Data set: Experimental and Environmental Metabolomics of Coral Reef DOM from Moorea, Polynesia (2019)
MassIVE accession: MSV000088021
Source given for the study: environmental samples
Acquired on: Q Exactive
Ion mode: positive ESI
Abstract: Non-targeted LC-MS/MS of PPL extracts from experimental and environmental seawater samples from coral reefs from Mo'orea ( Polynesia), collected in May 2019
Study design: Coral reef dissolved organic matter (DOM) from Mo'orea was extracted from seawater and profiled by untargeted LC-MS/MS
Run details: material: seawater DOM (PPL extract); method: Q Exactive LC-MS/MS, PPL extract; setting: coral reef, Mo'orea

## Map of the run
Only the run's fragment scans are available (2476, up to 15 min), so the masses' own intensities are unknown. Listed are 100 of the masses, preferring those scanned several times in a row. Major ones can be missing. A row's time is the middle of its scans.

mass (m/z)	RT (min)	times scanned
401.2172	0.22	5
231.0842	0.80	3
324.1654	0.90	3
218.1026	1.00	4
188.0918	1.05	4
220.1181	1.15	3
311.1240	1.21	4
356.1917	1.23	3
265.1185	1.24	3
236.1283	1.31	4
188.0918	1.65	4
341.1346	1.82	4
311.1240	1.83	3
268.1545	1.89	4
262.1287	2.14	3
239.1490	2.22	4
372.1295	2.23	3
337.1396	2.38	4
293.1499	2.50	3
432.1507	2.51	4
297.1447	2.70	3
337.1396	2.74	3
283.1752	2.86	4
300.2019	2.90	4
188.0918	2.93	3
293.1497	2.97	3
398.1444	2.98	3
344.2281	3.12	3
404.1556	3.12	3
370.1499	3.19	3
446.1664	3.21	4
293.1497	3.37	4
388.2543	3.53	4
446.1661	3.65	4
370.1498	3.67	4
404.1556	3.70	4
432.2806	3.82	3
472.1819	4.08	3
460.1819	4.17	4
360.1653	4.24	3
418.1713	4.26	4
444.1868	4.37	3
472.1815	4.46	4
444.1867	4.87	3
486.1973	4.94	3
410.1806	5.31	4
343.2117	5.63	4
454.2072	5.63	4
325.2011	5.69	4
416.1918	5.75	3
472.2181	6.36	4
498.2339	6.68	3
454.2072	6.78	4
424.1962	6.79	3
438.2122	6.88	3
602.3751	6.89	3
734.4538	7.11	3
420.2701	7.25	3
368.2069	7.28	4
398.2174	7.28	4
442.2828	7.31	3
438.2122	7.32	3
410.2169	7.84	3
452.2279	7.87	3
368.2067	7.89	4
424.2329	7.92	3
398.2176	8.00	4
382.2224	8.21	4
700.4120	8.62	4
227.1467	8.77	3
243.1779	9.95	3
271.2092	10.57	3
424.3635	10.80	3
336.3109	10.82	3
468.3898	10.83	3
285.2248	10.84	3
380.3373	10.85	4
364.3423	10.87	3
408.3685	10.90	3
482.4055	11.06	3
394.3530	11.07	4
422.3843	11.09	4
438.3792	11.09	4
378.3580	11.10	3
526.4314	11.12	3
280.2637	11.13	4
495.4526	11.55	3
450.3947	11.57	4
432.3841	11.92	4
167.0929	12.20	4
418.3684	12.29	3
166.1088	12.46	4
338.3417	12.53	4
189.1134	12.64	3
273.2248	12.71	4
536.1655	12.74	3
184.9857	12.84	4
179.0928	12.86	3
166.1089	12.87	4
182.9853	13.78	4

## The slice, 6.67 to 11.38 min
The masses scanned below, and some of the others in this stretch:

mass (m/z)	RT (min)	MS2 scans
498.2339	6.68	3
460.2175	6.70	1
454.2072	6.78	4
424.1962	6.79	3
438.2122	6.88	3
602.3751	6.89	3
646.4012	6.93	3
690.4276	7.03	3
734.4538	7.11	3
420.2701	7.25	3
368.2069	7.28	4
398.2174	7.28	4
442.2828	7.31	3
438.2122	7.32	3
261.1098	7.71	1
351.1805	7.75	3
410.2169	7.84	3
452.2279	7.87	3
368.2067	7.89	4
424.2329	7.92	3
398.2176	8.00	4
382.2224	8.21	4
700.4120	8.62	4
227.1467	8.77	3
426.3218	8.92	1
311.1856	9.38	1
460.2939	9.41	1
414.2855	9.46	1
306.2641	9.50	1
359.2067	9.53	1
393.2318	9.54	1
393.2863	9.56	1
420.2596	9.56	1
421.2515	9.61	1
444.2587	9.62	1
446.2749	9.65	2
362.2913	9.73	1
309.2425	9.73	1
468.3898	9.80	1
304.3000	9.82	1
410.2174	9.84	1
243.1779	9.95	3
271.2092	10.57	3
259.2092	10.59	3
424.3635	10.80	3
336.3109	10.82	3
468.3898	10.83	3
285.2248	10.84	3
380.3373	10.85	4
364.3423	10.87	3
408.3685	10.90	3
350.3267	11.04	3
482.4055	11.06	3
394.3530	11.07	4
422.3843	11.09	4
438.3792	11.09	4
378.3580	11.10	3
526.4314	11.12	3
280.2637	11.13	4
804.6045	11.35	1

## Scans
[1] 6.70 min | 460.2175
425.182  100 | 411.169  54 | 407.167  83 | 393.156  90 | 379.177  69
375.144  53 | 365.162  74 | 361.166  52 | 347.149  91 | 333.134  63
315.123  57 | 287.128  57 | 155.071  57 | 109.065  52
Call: C21H34NO10+; most likely C21H30O10 as [M+NH4]+. No structure assigned.
Fragment ions:
425.182 C21H29O9+ (loss of H2O + NH3)
393.156 C20H25O8+
375.144 C20H23O7+
347.149 C19H23O6+
333.134 C18H21O6+
315.123 C18H19O5+
155.071 C8H11O3+
109.065 C7H9O+

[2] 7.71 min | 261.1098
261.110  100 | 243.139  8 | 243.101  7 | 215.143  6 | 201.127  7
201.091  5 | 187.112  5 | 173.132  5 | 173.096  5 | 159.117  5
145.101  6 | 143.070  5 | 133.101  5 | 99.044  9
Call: C13H18NaO4+; most likely C13H18O4 as [M+Na]+. No structure assigned.
Fragment ions:
261.110 precursor
201.091 C13H13O2+
187.112 C13H15O+
173.096 C12H13O+
159.117 C12H15+ (loss of CH3NaO4)
145.101 C11H13+ (loss of C2H5NaO4)
143.070 C7H11O3+ (loss of C6H7NaO)
133.101 C10H13+ (loss of C3H5NaO4)
99.044 C5H7O2+ (loss of C8H11NaO2)

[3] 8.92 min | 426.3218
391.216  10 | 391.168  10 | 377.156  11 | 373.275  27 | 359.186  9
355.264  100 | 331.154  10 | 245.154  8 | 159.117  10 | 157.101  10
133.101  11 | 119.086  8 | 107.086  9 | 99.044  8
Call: Level 3: C24H40O5 | [M+NH4]+ | cholic acid or isomer | CC(CCC(=O)O)C1CCC2C3C(O)CC4CC(O)CCC4(C)C3CC(O)C12C.
Fragment ions:
373.275 C24H37O3+ (loss of 2 H2O + NH3)
355.264 C24H35O2+
159.117 C12H15+
157.101 C12H13+
133.101 C10H13+
119.086 C9H11+
107.086 C8H11+

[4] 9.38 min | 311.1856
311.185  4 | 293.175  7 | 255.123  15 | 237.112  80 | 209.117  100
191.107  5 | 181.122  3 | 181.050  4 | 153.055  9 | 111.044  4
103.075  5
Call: C17H27O5+; most likely C17H26O5 as [M+H]+. No structure assigned.
Fragment ions:
311.185 precursor
293.175 C17H25O4+ (loss of H2O)
255.123 C13H19O5+ (loss of C4H8)
237.112 C13H17O4+ (loss of C4H10O)
209.117 C12H17O3+ (loss of C5H10O2)
191.107 C12H15O2+ (loss of C5H12O3)
181.050 C9H9O4+ (loss of C8H18O)
153.055 C8H9O3+ (loss of C9H18O2)
111.044 C6H7O2+
103.075 C5H11O2+

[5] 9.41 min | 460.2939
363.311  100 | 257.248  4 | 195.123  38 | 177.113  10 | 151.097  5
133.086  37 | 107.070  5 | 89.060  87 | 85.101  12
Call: Likely CCCCCCCCCCCCOCCOCCOCCOCCOS(=O)(=O)O or a close isomer (C20H42O8S, [M+NH4]+).
Fragment ions:
363.311 C20H43O5+ (loss of H3NO3S)
257.248 C16H33O2+
195.123 C8H19O5+
177.113 C8H17O4+
151.097 C6H15O4+
133.086 C6H13O3+
107.070 C4H11O3+
89.060 C4H9O2+
85.101 C6H13+

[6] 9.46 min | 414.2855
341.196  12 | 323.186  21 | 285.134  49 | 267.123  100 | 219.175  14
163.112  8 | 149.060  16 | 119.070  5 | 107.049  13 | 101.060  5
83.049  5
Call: Composition C22H40NO6+; not identified further. Some main peaks are unassigned, so the spectrum may be mixed.

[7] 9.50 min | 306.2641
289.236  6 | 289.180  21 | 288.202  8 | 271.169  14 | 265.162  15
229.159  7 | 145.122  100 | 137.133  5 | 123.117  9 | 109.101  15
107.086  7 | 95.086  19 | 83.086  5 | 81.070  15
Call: Tentative composition C16H36NO4+.
Fragment ions:
145.122 C8H17O2+ (loss of C8H19NO2)
137.133 C10H17+
123.117 C9H15+
109.101 C8H13+
107.086 C8H11+
95.086 C7H11+
83.086 C6H11+
81.070 C6H9+

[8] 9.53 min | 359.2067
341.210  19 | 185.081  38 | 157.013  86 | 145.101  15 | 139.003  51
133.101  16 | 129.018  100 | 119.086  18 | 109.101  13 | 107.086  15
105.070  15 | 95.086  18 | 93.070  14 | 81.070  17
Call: C18H31O7+; most likely C18H30O7 as [M+H]+. No structure assigned.
Fragment ions:
185.081 C9H13O4+ (loss of C9H18O3)
157.013 C6H5O5+
145.101 C11H13+
133.101 C10H13+
129.018 C5H5O4+
119.086 C9H11+
109.101 C8H13+
107.086 C8H11+
105.070 C8H9+
95.086 C7H11+
93.070 C7H9+
81.070 C6H9+

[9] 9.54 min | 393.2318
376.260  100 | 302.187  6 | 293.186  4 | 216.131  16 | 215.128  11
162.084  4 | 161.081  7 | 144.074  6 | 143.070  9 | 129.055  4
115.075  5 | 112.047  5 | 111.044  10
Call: Composition C18H34NO8+; not identified further. What was isolated is the M+1 isotope of that ion.

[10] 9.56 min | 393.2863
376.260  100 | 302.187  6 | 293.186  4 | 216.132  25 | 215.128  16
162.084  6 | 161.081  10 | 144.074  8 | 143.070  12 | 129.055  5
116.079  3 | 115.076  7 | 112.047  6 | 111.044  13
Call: Tentative composition C21H37N4O3+. This scan alone may not settle the call.
Fragment ions:
376.260 C21H34N3O3+ (loss of NH3)
143.070 C7H11O3+
129.055 C6H9O3+
115.076 C6H11O2+
111.044 C6H7O2+

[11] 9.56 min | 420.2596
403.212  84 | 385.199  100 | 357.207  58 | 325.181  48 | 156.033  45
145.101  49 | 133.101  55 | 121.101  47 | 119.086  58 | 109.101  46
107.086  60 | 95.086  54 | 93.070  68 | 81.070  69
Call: C20H38NO8+; most likely C20H34O8 as [M+NH4]+. No structure assigned. This scan alone may not settle the call.
Fragment ions:
145.101 C11H13+
133.101 C10H13+
121.101 C9H13+
119.086 C9H11+
109.101 C8H13+
107.086 C8H11+
95.086 C7H11+
93.070 C7H9+
81.070 C6H9+

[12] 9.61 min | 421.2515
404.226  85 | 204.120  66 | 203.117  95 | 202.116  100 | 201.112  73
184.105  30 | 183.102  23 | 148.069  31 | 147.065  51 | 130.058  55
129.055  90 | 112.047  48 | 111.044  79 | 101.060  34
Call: Probably not a sample metabolite as such: magnesium adduct ion, MgC18H39NO8+.

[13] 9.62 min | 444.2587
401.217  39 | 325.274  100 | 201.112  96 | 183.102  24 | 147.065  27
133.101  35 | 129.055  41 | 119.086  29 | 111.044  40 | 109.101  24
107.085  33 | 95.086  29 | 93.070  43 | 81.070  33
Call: Composition C22H38NO8+; not identified further. This ion alone may not settle the call.
Fragment ions:
401.217 C20H33O8+ (loss of C2H5N)
325.274 C20H37O3+ (loss of C2HNO5)
201.112 C10H17O4+
183.102 C10H15O3+
147.065 C6H11O4+
133.101 C10H13+
129.055 C6H9O3+
119.086 C9H11+
111.044 C6H7O2+
109.101 C8H13+
107.085 C8H11+
95.086 C7H11+
93.070 C7H9+
81.070 C6H9+

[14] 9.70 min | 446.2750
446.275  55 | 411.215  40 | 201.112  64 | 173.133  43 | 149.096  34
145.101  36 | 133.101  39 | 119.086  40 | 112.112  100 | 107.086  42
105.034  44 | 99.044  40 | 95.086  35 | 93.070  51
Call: Composition C22H40NO8+; not identified further. This scan alone may not settle the call.
Fragment ions:
446.275 precursor
201.112 C10H17O4+
173.133 C13H17+
149.096 C10H13O+
145.101 C11H13+
133.101 C10H13+
119.086 C9H11+
107.086 C8H11+
105.034 C7H5O+
99.044 C5H7O2+
95.086 C7H11+
93.070 C7H9+

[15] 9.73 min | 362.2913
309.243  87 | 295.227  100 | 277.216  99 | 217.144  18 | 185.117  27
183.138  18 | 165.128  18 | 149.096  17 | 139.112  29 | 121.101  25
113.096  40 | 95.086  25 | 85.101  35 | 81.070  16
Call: Fragments with one fitting formula: 149.096 C10H13O+, 139.112 C9H15O+, 121.101 C9H13+, 113.096 C7H13O+, 95.086 C7H11+, 85.101 C6H13+, 81.070 C6H9+. Tentative formulas, best first: C19H40NO5+, score 0.36. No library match.

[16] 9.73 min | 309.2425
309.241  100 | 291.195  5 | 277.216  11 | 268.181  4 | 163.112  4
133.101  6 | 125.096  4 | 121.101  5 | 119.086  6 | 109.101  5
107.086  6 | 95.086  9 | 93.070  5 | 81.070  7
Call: Neutral losses: CH4O to 277.216. Tentative formulas, best first: C19H33O3+, score 0.70. Assuming C19H33O3+: assigned product ions: 277.216 C18H29O2+, 163.112 C11H15O+, 133.101 C10H13+, 125.096 C8H13O+, 121.101 C9H13+, 119.086 C9H11+, 109.101 C8H13+, 107.086 C8H11+, 95.086 C7H11+, 93.070 C7H9+, 81.070 C6H9+. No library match. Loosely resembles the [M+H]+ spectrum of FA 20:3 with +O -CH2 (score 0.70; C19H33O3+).

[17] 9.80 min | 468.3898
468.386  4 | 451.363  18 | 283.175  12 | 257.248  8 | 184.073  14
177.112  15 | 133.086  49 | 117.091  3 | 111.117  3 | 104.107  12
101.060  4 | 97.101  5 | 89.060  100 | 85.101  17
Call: C24H54NO7+; most likely C24H50O7 as [M+NH4]+. No structure assigned. Likely class: Organooxygen compounds.
Fragment ions:
468.386 precursor
451.363 C24H51O7+ (loss of NH3)
283.175 C12H27O7+ (loss of C12H27N)
257.248 C16H33O2+
97.101 C7H13+
85.101 C6H13+
Ranked candidates for C24H50O7 [M+NH4]+:
0.38 Hexaethylene glycol monododecyl ether, CCCCCCCCCCCCOCCOCCOCCOCCOCCOCCO
0.05 CCCCCCCCCCC(C)OCCOCCOCCOCCOCCOCCO (in silico)
0.57 none of these

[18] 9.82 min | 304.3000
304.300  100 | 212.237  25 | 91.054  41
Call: Benzododecinium, CCCCCCCCCCCC[N+](C)(C)Cc1ccccc1 or a close isomer (C21H38N, [M]+).
Fragment ions:
304.300 precursor
212.237 C14H30N+ (loss of C7H8)
91.054 C7H7+

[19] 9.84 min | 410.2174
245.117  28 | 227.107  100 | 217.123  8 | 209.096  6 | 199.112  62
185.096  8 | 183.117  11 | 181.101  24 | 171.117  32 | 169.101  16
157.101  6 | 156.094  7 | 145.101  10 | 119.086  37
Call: C21H32NO7+; most likely C21H28O7 as [M+NH4]+. No structure assigned.
Fragment ions:
245.117 C15H17O3+ (loss of C6H15NO4)
217.123 C14H17O2+ (loss of C7H15NO5)
209.096 C15H13O+
199.112 C14H15O+
185.096 C13H13O+
183.117 C14H15+
181.101 C14H13+
171.117 C13H15+
169.101 C13H13+
157.101 C12H13+
145.101 C11H13+
119.086 C9H11+

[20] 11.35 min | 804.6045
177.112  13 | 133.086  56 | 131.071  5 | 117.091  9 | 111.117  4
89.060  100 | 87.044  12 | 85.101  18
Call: C40H86NO14+; most likely C40H82O14 as [M+NH4]+. No structure assigned.
Fragment ions:
177.112 C8H17O4+
133.086 C6H13O3+
131.071 C6H11O3+
117.091 C6H13O2+
111.117 C8H15+
89.060 C4H9O2+
87.044 C4H7O2+
85.101 C6H13+
Ranked candidates for C40H82O14 [M+NH4]+:
0.49 CCCCCCCCCCCCCCOCCOCCOCCOCCOCCOCCOCCOCCOCCOCCOCCOCCOCCO
0.51 none of these

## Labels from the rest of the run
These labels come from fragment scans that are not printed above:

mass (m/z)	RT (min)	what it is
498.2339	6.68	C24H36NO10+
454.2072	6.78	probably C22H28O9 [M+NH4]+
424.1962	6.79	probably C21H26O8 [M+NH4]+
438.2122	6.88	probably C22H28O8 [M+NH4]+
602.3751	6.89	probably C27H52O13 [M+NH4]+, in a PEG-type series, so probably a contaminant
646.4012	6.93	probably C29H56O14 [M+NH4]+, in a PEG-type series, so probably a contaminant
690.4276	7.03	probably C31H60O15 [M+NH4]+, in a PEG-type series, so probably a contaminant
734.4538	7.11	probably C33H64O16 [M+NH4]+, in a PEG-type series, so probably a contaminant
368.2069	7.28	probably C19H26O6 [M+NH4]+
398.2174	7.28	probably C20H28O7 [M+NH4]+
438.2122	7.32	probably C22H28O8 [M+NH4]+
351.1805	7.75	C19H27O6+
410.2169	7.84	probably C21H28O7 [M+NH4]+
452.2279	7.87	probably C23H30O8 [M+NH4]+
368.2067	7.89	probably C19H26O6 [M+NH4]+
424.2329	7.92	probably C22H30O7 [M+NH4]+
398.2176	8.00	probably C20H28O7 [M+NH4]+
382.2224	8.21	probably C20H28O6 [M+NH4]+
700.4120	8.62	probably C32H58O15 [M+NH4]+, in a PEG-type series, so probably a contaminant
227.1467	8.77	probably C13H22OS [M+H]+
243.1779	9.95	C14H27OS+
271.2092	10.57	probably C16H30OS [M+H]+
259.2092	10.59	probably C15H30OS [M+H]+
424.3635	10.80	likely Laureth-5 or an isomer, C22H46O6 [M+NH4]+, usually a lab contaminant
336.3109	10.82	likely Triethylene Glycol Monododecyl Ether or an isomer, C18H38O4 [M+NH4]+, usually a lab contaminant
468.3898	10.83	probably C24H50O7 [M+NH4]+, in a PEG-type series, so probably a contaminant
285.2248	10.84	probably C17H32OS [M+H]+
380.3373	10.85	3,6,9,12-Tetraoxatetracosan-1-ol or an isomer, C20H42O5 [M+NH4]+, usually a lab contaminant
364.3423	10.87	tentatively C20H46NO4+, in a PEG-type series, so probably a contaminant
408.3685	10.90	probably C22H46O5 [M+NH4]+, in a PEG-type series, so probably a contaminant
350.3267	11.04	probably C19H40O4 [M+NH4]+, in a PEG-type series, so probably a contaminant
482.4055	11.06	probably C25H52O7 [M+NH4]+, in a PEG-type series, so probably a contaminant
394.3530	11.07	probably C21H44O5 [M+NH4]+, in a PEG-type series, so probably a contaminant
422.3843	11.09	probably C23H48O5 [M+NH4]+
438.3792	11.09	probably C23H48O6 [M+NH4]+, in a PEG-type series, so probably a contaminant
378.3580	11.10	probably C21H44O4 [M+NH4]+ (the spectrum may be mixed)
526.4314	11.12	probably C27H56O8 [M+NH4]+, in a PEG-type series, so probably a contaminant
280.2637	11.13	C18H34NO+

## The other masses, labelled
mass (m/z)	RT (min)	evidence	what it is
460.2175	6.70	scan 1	probably C21H30O10 [M+NH4]+
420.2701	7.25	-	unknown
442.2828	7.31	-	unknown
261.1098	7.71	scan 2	probably C13H18O4 [M+Na]+
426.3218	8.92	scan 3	tentatively cholic acid or an isomer, C24H40O5 [M+NH4]+
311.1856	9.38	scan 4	probably C17H26O5 [M+H]+
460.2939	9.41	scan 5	likely CCCCCCCCCCCCOCCOCCOCCOCCOS(=O)(=O)O or an isomer, C20H42O8S [M+NH4]+, usually a lab contaminant
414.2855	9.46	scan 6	probably C22H40NO6+ (the spectrum may be mixed)
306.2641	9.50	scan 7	tentatively C16H36NO4+
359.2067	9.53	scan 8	probably C18H30O7 [M+H]+
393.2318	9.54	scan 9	perhaps an isotope peak of C18H34NO8+
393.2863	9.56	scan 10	tentatively C21H37N4O3+
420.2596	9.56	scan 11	probably C20H34O8 [M+NH4]+
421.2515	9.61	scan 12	probably a magnesium adduct ion
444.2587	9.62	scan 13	probably C22H38NO8+
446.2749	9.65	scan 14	probably C22H40NO8+
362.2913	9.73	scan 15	unknown
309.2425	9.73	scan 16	unknown
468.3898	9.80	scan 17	probably C24H50O7 [M+NH4]+
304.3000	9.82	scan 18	Benzododecinium or an isomer, C21H38N [M]+, usually a lab contaminant
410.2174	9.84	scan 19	probably C21H28O7 [M+NH4]+
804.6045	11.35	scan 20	probably C40H82O14 [M+NH4]+